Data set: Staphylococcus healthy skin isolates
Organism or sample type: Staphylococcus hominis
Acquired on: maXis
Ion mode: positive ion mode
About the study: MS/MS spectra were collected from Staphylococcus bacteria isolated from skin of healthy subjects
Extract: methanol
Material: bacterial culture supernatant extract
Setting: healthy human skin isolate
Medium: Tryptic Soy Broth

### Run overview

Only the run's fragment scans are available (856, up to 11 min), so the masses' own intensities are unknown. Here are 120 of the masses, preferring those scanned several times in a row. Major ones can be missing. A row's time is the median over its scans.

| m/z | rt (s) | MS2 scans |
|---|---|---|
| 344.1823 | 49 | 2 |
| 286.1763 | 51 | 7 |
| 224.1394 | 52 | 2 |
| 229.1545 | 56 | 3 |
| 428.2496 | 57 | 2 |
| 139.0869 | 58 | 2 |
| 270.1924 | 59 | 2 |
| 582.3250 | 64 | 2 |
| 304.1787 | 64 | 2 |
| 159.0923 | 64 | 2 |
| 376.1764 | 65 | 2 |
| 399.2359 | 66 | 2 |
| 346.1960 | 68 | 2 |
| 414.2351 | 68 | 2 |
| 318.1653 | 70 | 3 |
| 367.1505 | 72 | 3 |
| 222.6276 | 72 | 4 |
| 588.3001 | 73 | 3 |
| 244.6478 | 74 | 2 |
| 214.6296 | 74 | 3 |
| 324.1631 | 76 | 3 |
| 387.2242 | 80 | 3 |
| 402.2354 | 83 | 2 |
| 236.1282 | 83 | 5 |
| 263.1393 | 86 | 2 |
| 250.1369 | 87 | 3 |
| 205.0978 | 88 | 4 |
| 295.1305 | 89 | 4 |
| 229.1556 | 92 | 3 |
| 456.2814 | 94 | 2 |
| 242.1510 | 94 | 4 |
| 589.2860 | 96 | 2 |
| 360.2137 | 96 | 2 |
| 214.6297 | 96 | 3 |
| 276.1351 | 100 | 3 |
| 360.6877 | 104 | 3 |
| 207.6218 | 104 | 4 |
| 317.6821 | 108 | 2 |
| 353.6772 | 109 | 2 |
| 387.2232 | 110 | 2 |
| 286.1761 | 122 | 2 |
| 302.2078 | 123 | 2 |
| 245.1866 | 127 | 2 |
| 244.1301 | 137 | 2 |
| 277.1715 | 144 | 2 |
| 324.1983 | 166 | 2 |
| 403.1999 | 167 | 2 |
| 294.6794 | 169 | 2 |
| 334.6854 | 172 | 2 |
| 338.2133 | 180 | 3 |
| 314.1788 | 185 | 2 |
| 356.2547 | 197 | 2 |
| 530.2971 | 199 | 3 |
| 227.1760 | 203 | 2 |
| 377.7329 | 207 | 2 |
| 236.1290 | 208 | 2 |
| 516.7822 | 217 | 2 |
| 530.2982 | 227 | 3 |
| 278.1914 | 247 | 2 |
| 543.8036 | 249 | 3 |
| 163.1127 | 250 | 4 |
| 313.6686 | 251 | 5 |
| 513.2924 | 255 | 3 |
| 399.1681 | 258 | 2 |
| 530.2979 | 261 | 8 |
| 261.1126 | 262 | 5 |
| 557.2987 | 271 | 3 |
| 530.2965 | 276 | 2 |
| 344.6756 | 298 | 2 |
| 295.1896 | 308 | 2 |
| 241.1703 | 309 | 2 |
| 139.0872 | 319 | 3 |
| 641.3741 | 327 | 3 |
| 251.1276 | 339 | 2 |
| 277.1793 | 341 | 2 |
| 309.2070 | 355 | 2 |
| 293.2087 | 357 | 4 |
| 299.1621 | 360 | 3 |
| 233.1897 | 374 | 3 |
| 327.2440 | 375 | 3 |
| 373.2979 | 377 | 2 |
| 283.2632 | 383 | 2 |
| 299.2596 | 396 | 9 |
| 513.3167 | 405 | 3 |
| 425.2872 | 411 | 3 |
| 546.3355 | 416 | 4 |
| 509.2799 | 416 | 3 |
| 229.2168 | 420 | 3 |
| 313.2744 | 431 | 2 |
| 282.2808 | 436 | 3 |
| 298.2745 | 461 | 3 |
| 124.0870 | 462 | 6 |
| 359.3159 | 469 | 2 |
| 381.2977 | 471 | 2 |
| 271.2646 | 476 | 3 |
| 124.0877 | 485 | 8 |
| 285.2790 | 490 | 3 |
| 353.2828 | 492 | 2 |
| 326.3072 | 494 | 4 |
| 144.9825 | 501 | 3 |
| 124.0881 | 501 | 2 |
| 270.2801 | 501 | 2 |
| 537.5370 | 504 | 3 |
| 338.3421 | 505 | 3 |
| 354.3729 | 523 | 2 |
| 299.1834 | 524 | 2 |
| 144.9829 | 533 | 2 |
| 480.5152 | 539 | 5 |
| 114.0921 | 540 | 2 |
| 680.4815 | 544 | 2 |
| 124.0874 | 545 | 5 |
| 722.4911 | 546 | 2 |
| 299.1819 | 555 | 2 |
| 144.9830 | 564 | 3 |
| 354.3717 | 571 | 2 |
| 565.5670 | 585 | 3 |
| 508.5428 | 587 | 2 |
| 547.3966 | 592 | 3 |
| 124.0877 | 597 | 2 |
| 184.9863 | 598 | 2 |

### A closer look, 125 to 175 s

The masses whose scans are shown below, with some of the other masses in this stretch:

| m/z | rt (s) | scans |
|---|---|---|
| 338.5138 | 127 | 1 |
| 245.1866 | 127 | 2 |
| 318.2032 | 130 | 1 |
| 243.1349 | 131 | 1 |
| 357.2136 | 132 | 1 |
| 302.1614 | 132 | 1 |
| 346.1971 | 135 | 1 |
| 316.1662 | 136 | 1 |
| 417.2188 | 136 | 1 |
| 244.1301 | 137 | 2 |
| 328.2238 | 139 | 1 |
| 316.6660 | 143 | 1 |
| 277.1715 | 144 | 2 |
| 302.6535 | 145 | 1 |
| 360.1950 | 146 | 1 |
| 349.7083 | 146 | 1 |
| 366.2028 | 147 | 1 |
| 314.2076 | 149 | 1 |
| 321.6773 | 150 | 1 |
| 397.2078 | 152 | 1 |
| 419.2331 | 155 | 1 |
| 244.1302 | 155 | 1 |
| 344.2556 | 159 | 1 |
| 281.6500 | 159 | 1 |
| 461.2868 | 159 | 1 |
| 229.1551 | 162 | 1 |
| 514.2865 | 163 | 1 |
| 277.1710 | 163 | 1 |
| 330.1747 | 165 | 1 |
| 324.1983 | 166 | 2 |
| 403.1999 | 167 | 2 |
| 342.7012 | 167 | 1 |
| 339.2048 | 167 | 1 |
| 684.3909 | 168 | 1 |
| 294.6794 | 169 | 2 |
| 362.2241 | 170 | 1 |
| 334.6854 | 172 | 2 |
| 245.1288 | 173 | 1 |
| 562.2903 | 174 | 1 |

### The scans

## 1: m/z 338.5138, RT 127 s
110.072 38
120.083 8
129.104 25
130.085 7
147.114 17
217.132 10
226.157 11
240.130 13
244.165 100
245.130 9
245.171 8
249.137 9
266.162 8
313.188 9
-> Unknown.

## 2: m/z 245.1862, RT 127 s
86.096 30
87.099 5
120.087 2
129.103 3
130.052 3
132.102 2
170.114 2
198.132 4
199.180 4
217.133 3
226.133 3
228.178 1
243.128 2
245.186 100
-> Likely formula C12H24N2O3 ([M+H]+, ion C12H25N2O3+). Likely class: Carboxylic acids and derivatives.
Chance of each structure for C12H24N2O3 [M+H]+:
  26% Leucylleucine, CC(C)CC(N)C(=O)NC(CC(C)C)C(=O)O
  13% 2-(2-aminohexanoylamino)-4-methylpentanoic acid, CCCCC(N)C(=O)NC(CC(C)C)C(=O)O
  10% H-Leu-Ile-OH, CCC(C)C(NC(=O)C(N)CC(C)C)C(=O)O
  3% H-Ile-Leu-OH, CCC(C)C(N)C(=O)NC(CC(C)C)C(=O)O
  48% something else
Annotated peaks:
  245.186: precursor
  199.180: C11H23N2O+ (loss of CH2O2)
  132.102: C6H14NO2+
  129.103: C6H13N2O+
  86.096: C5H12N+

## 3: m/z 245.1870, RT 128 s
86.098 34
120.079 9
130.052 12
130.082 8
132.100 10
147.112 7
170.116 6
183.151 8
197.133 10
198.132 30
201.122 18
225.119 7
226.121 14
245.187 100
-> Ion formula C12H25N2O3+; adduct and structure open. This scan alone may not settle the call.

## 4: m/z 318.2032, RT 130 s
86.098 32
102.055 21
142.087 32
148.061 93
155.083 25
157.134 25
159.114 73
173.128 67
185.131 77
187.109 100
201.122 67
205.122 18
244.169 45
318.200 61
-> Likely formula C14H27N3O5 ([M+H]+, ion C14H28N3O5+). This scan alone may not settle the call.
Annotated peaks:
  318.200: precursor
  205.122: C13H17O2+
  201.122: C9H17N2O3+
  173.128: C8H17N2O2+
  159.114: C7H15N2O2+
  157.134: C8H17N2O+
  155.083: C12H11+
  148.061: C5H10NO4+
  142.087: C7H12NO2+
  102.055: C4H8NO2+
  86.098: C5H12N+

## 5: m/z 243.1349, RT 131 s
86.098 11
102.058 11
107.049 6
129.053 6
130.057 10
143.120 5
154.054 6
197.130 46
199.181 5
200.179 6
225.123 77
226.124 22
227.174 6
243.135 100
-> Best ion formula, uncertain: C11H19N2O4+.
Annotated peaks:
  243.135: precursor
  225.123: C11H17N2O3+ (loss of H2O)
  197.130: C10H17N2O2+ (loss of CH2O2)
  129.053: C6H9O3+
  107.049: C7H7O+
  86.098: C5H12N+

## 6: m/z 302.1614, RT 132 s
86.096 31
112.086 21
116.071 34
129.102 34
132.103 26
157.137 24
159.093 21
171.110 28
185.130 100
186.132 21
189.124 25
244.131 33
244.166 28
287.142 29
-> Fragments with one fitting formula: 132.103 C6H14NO2+, 116.071 C5H10NO2+, 86.096 C5H12N+.

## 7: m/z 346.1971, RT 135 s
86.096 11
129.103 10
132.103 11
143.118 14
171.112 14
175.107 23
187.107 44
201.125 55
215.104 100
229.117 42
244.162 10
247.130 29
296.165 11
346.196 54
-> Best ion formula, uncertain: C15H28N3O6+.
Chance of each structure for C15H27N3O6 [M+H]+:
  14% Leu-Asp-Val, CC(C)CC(N)C(=O)NC(CC(=O)O)C(=O)NC(C(=O)O)C(C)C
  11% Val-Asp-Ile, CCC(C)C(NC(=O)C(CC(=O)O)NC(=O)C(N)C(C)C)C(=O)O
  9% Val-Asp-Leu, CC(C)CC(NC(=O)C(CC(=O)O)NC(=O)C(N)C(C)C)C(=O)O
  7% Ile-Asp-Val, CCC(C)C(N)C(=O)NC(CC(=O)O)C(=O)NC(C(=O)O)C(C)C
  59% something else
Annotated peaks:
  346.196: precursor
  247.130: C10H19N2O5+ (loss of C5H9NO)
  229.117: C10H17N2O4+
  215.104: C9H15N2O4+
  187.107: C8H15N2O3+
  175.107: C7H15N2O3+
  171.112: C8H15N2O2+
  143.118: C7H15N2O+
  132.103: C6H14NO2+
  129.103: C6H13N2O+
  86.096: C5H12N+

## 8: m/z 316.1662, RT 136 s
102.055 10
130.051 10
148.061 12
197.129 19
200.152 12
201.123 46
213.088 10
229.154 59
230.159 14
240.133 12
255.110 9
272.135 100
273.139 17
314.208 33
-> Fragments with one fitting formula: 102.055 C4H8NO2+.

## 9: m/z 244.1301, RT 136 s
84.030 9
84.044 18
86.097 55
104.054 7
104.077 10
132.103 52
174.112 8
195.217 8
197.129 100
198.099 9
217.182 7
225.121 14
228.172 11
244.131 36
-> Ion formula C10H18N3O4+; adduct and structure open.

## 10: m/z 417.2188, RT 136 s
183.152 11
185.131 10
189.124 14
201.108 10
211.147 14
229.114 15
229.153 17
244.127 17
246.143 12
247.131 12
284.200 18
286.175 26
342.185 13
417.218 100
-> Likely formula C18H32N4O5S ([M+H]+, ion C18H33N4O5S+). This scan alone may not settle the call.
Annotated peaks:
  417.218: precursor
  342.185: C16H28N3O3S+ (loss of C2H5NO2)
  286.175: C13H24N3O4+
  246.143: C10H20N3O4+
  244.127: C10H18N3O4+
  229.153: C11H21N2O3+
  211.147: C16H19+
  189.124: C8H17N2O3+
  185.131: C14H17+

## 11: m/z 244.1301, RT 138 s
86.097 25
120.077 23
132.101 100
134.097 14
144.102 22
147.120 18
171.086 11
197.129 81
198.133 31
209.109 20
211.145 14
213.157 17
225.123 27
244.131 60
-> Ion formula C10H18N3O4+; adduct and structure open.

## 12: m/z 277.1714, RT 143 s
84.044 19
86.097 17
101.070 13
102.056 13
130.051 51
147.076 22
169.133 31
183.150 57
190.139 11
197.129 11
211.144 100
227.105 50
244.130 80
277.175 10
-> Fragments with one fitting formula: 102.056 C4H8NO2+, 101.070 C4H9N2O+, 86.097 C5H12N+.

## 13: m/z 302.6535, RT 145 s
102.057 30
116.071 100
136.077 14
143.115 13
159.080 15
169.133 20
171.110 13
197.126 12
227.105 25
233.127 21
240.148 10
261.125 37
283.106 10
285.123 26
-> Fragments with one fitting formula: 102.057 C4H8NO2+.

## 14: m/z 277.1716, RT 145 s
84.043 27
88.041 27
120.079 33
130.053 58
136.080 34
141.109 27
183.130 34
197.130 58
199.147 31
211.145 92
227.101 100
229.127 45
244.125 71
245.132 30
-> Fragments with one fitting formula: 88.041 C3H6NO2+.

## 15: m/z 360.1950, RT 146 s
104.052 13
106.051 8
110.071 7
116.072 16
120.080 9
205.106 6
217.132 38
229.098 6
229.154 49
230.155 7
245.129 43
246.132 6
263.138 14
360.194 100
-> Tentatively Pro-Phe-Pro, O=C(NC(Cc1ccccc1)C(=O)N1CCCC1C(=O)O)C1CCCN1 or a related isomer (C19H25N3O4, [M+H]+). Likely class: Polypeptides. This scan alone may not settle the call.
Annotated peaks:
  360.194: precursor
  263.138: C14H19N2O3+ (loss of C5H7NO)
  245.129: C14H17N2O2+
  229.154: C11H21N2O3+
  217.132: C13H17N2O+
  120.080: C8H10N+
  116.072: C5H10NO2+
  110.071: C5H8N3+
  106.051: C3H8NO3+

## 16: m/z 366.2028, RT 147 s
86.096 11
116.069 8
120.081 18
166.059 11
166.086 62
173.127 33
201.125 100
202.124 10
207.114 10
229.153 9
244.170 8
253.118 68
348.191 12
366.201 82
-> Best ion formula, uncertain: C18H28N3O5+.
Chance of each structure for C18H27N3O5 [M+H]+:
  19% Leu-Ser-Phe, CC(C)CC(N)C(=O)NC(CO)C(=O)NC(Cc1ccccc1)C(=O)O
  13% Ser-Leu-Phe, CC(C)CC(NC(=O)C(N)CO)C(=O)NC(Cc1ccccc1)C(=O)O
  7% Ser-Ile-Phe, CCC(C)C(NC(=O)C(N)CO)C(=O)NC(Cc1ccccc1)C(=O)O
  5% Ile-Ser-Phe, CCC(C)C(N)C(=O)NC(CO)C(=O)NC(Cc1ccccc1)C(=O)O
  3% Thr-Val-Phe, CC(C)C(NC(=O)C(N)C(C)O)C(=O)NC(Cc1ccccc1)C(=O)O
  53% something else
Annotated peaks:
  366.201: precursor
  348.191: C18H26N3O4+ (loss of H2O)
  253.118: C12H17N2O4+
  244.170: C16H22NO+
  229.153: C11H21N2O3+
  202.124: C13H16NO+
  173.127: C8H17N2O2+
  166.086: C9H12NO2+
  166.059: C7H8N3O2+
  120.081: C8H10N+
  116.069: C5H10NO2+
  86.096: C5H12N+

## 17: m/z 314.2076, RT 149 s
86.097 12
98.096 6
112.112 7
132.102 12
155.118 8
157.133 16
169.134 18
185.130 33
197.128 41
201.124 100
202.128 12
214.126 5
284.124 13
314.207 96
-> Ion formula C15H28N3O4+; adduct and structure open. Likely class: Carboxylic acids and derivatives. This scan alone may not settle the call.
Annotated peaks:
  314.207: precursor
  201.124: C9H17N2O3+
  197.128: C10H17N2O2+
  185.130: C9H17N2O2+
  169.134: C9H17N2O+
  157.133: C8H17N2O+
  155.118: C8H15N2O+
  132.102: C6H14NO2+
  112.112: C7H14N+
  98.096: C6H12N+
  86.097: C5H12N+

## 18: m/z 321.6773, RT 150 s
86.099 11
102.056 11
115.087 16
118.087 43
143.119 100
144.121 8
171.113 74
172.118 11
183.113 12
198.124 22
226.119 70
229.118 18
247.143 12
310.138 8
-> Fragments with one fitting formula: 118.087 C5H12NO2+, 115.087 C5H11N2O+, 102.056 C4H8NO2+.

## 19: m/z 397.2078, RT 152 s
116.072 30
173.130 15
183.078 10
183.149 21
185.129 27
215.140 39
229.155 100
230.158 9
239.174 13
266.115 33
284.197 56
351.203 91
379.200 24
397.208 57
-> Likely formula C18H28N4O6 ([M+H]+, ion C18H29N4O6+).
Chance of each structure for C18H28N4O6 [M+H]+:
  6% CCC(C)C(NC(=O)C1CCCN1C(=O)CNC(=O)C1CCC(=O)N1)C(=O)O (in silico)
  4% CC(C)CC(NC(=O)C1CCCN1C(=O)CNC(=O)C1CCC(=O)N1)C(=O)O (in silico)
  90% something else
Annotated peaks:
  397.208: precursor
  379.200: C18H27N4O5+ (loss of H2O)
  351.203: C17H27N4O4+ (loss of CH2O2)
  284.197: C14H26N3O3+
  239.174: C13H23N2O2+
  229.155: C11H21N2O3+
  215.140: C10H19N2O3+
  185.129: C9H17N2O2+
  183.149: C10H19N2O+
  173.130: C8H17N2O2+
  116.072: C5H10NO2+

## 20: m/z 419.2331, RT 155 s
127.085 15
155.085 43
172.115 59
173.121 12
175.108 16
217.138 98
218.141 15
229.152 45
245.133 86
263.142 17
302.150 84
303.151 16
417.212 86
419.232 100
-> Best ion formula, uncertain: C18H35N4O5S+.
Annotated peaks:
  419.232: precursor
  302.150: C13H24N3O3S+
  263.142: C11H23N2O3S+
  229.152: C11H21N2O3+
  217.138: C10H21N2OS+
  175.108: C7H15N2O3+
  172.115: C9H18NS+
  155.085: C12H11+
  127.085: C6H11N2O+

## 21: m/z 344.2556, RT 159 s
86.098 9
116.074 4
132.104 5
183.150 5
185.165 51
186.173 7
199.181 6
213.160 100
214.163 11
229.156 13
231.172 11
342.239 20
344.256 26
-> Tentatively Ile-Val-Leu, CCC(C)C(N)C(=O)NC(C(=O)NC(CC(C)C)C(=O)O)C(C)C or a related isomer (C17H33N3O4, [M+H]+). Likely class: Polypeptides.
Annotated peaks:
  344.256: precursor
  229.156: C11H21N2O3+
  213.160: C11H21N2O2+
  199.181: C11H23N2O+
  185.165: C10H21N2O+
  183.150: C10H19N2O+
  86.098: C5H12N+

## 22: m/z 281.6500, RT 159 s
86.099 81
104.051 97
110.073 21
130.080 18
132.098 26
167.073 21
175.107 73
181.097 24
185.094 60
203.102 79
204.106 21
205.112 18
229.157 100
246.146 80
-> No annotation.

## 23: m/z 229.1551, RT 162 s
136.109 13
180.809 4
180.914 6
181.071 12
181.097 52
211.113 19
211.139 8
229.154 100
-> Ion formula C11H21N2O3+; adduct and structure open. This scan alone may not settle the call.

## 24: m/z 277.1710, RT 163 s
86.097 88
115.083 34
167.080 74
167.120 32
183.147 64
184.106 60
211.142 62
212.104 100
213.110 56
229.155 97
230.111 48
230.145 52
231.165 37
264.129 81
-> Losses from the precursor: CH2O2 to 231.165. Fragments with one fitting formula: 86.097 C5H12N+.

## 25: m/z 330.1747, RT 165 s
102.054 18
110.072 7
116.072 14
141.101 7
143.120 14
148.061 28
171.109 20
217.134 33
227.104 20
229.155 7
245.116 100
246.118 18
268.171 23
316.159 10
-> Fragments with one fitting formula: 116.072 C5H10NO2+, 102.054 C4H8NO2+.

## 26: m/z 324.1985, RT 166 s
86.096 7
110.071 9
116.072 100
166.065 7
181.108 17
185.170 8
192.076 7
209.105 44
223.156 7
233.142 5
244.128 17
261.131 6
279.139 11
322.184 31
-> Losses from the precursor: C2H7N to 279.139. Fragments with one fitting formula: 116.072 C5H10NO2+, 86.096 C5H12N+. Tentative formulas, best first: C14H30NO7+, score 0.12.

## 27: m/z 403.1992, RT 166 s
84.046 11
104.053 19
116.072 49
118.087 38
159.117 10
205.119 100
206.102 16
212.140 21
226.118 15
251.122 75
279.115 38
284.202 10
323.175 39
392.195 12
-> Fragments with one fitting formula: 118.087 C5H12NO2+, 116.072 C5H10NO2+, 84.046 C4H6NO+.

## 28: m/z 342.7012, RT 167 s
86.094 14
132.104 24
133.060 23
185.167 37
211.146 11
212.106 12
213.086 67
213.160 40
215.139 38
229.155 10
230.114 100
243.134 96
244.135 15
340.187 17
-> Fragments with one fitting formula: 86.094 C5H12N+.

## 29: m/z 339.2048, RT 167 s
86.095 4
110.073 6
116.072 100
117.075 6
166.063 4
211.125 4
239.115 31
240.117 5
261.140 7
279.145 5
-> Best ion formula, uncertain: C16H27N4O4+.
Annotated peaks:
  279.145: C13H19N4O3+ (loss of C3H8O)
  211.125: C14H15N2+
  116.072: C5H10NO2+
  86.095: C5H12N+

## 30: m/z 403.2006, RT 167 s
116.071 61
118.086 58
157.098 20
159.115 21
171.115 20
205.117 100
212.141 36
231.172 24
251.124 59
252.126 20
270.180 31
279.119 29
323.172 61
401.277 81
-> Fragments with one fitting formula: 118.086 C5H12NO2+, 116.071 C5H10NO2+.

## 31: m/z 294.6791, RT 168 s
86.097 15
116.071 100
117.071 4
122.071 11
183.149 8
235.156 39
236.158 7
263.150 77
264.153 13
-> Fragments with one fitting formula: 86.097 C5H12N+.

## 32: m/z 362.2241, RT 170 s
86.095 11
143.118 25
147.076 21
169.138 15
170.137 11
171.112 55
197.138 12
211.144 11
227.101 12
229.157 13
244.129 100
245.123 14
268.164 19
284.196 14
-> Fragments with one fitting formula: 86.095 C5H12N+.

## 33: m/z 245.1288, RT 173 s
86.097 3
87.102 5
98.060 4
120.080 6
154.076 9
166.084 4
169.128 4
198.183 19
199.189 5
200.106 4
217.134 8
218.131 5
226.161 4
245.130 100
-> Ion formula C14H17N2O2+; adduct and structure open. This scan alone may not settle the call.

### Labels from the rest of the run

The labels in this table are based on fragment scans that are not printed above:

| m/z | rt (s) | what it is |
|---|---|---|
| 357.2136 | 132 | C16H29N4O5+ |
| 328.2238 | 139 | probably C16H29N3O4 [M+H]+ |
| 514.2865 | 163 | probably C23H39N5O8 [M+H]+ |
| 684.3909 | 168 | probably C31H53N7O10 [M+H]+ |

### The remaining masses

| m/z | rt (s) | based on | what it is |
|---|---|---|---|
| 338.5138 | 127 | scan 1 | unlabelled |
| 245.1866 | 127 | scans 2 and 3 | probably C12H24N2O3 [M+H]+ |
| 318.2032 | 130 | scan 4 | probably C14H27N3O5 [M+H]+ |
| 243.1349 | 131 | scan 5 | tentatively C11H19N2O4+ |
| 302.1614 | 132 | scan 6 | unlabelled |
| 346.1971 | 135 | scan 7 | tentatively C15H28N3O6+ |
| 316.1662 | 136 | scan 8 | unlabelled |
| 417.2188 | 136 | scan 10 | probably C18H32N4O5S [M+H]+ |
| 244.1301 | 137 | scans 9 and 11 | probably C10H18N3O4+ |
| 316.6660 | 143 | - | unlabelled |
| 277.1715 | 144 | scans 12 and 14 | unlabelled |
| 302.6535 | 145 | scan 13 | unlabelled |
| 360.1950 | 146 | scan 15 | tentatively Pro-Phe-Pro or an isomer, C19H25N3O4 [M+H]+ |
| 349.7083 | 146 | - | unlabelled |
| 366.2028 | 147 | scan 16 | tentatively C18H28N3O5+ |
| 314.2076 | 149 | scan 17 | probably C15H28N3O4+ |
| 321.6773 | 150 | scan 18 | unlabelled |
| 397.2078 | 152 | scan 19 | probably C18H28N4O6 [M+H]+ |
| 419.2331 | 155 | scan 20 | tentatively C18H35N4O5S+ |
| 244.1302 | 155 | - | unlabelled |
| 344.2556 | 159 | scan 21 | tentatively Ile-Val-Leu or an isomer, C17H33N3O4 [M+H]+ |
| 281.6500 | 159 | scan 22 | unlabelled |
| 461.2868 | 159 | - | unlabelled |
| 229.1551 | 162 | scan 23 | probably C11H21N2O3+ |
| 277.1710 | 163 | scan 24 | unlabelled |
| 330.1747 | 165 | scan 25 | unlabelled |
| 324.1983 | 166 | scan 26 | unlabelled |
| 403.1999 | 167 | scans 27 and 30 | unlabelled |
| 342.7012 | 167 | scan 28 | unlabelled |
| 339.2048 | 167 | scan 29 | tentatively C16H27N4O4+ |
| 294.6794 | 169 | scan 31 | unlabelled |
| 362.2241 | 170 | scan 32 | unlabelled |
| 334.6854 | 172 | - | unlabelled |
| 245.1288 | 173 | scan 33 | probably C14H17N2O2+ |
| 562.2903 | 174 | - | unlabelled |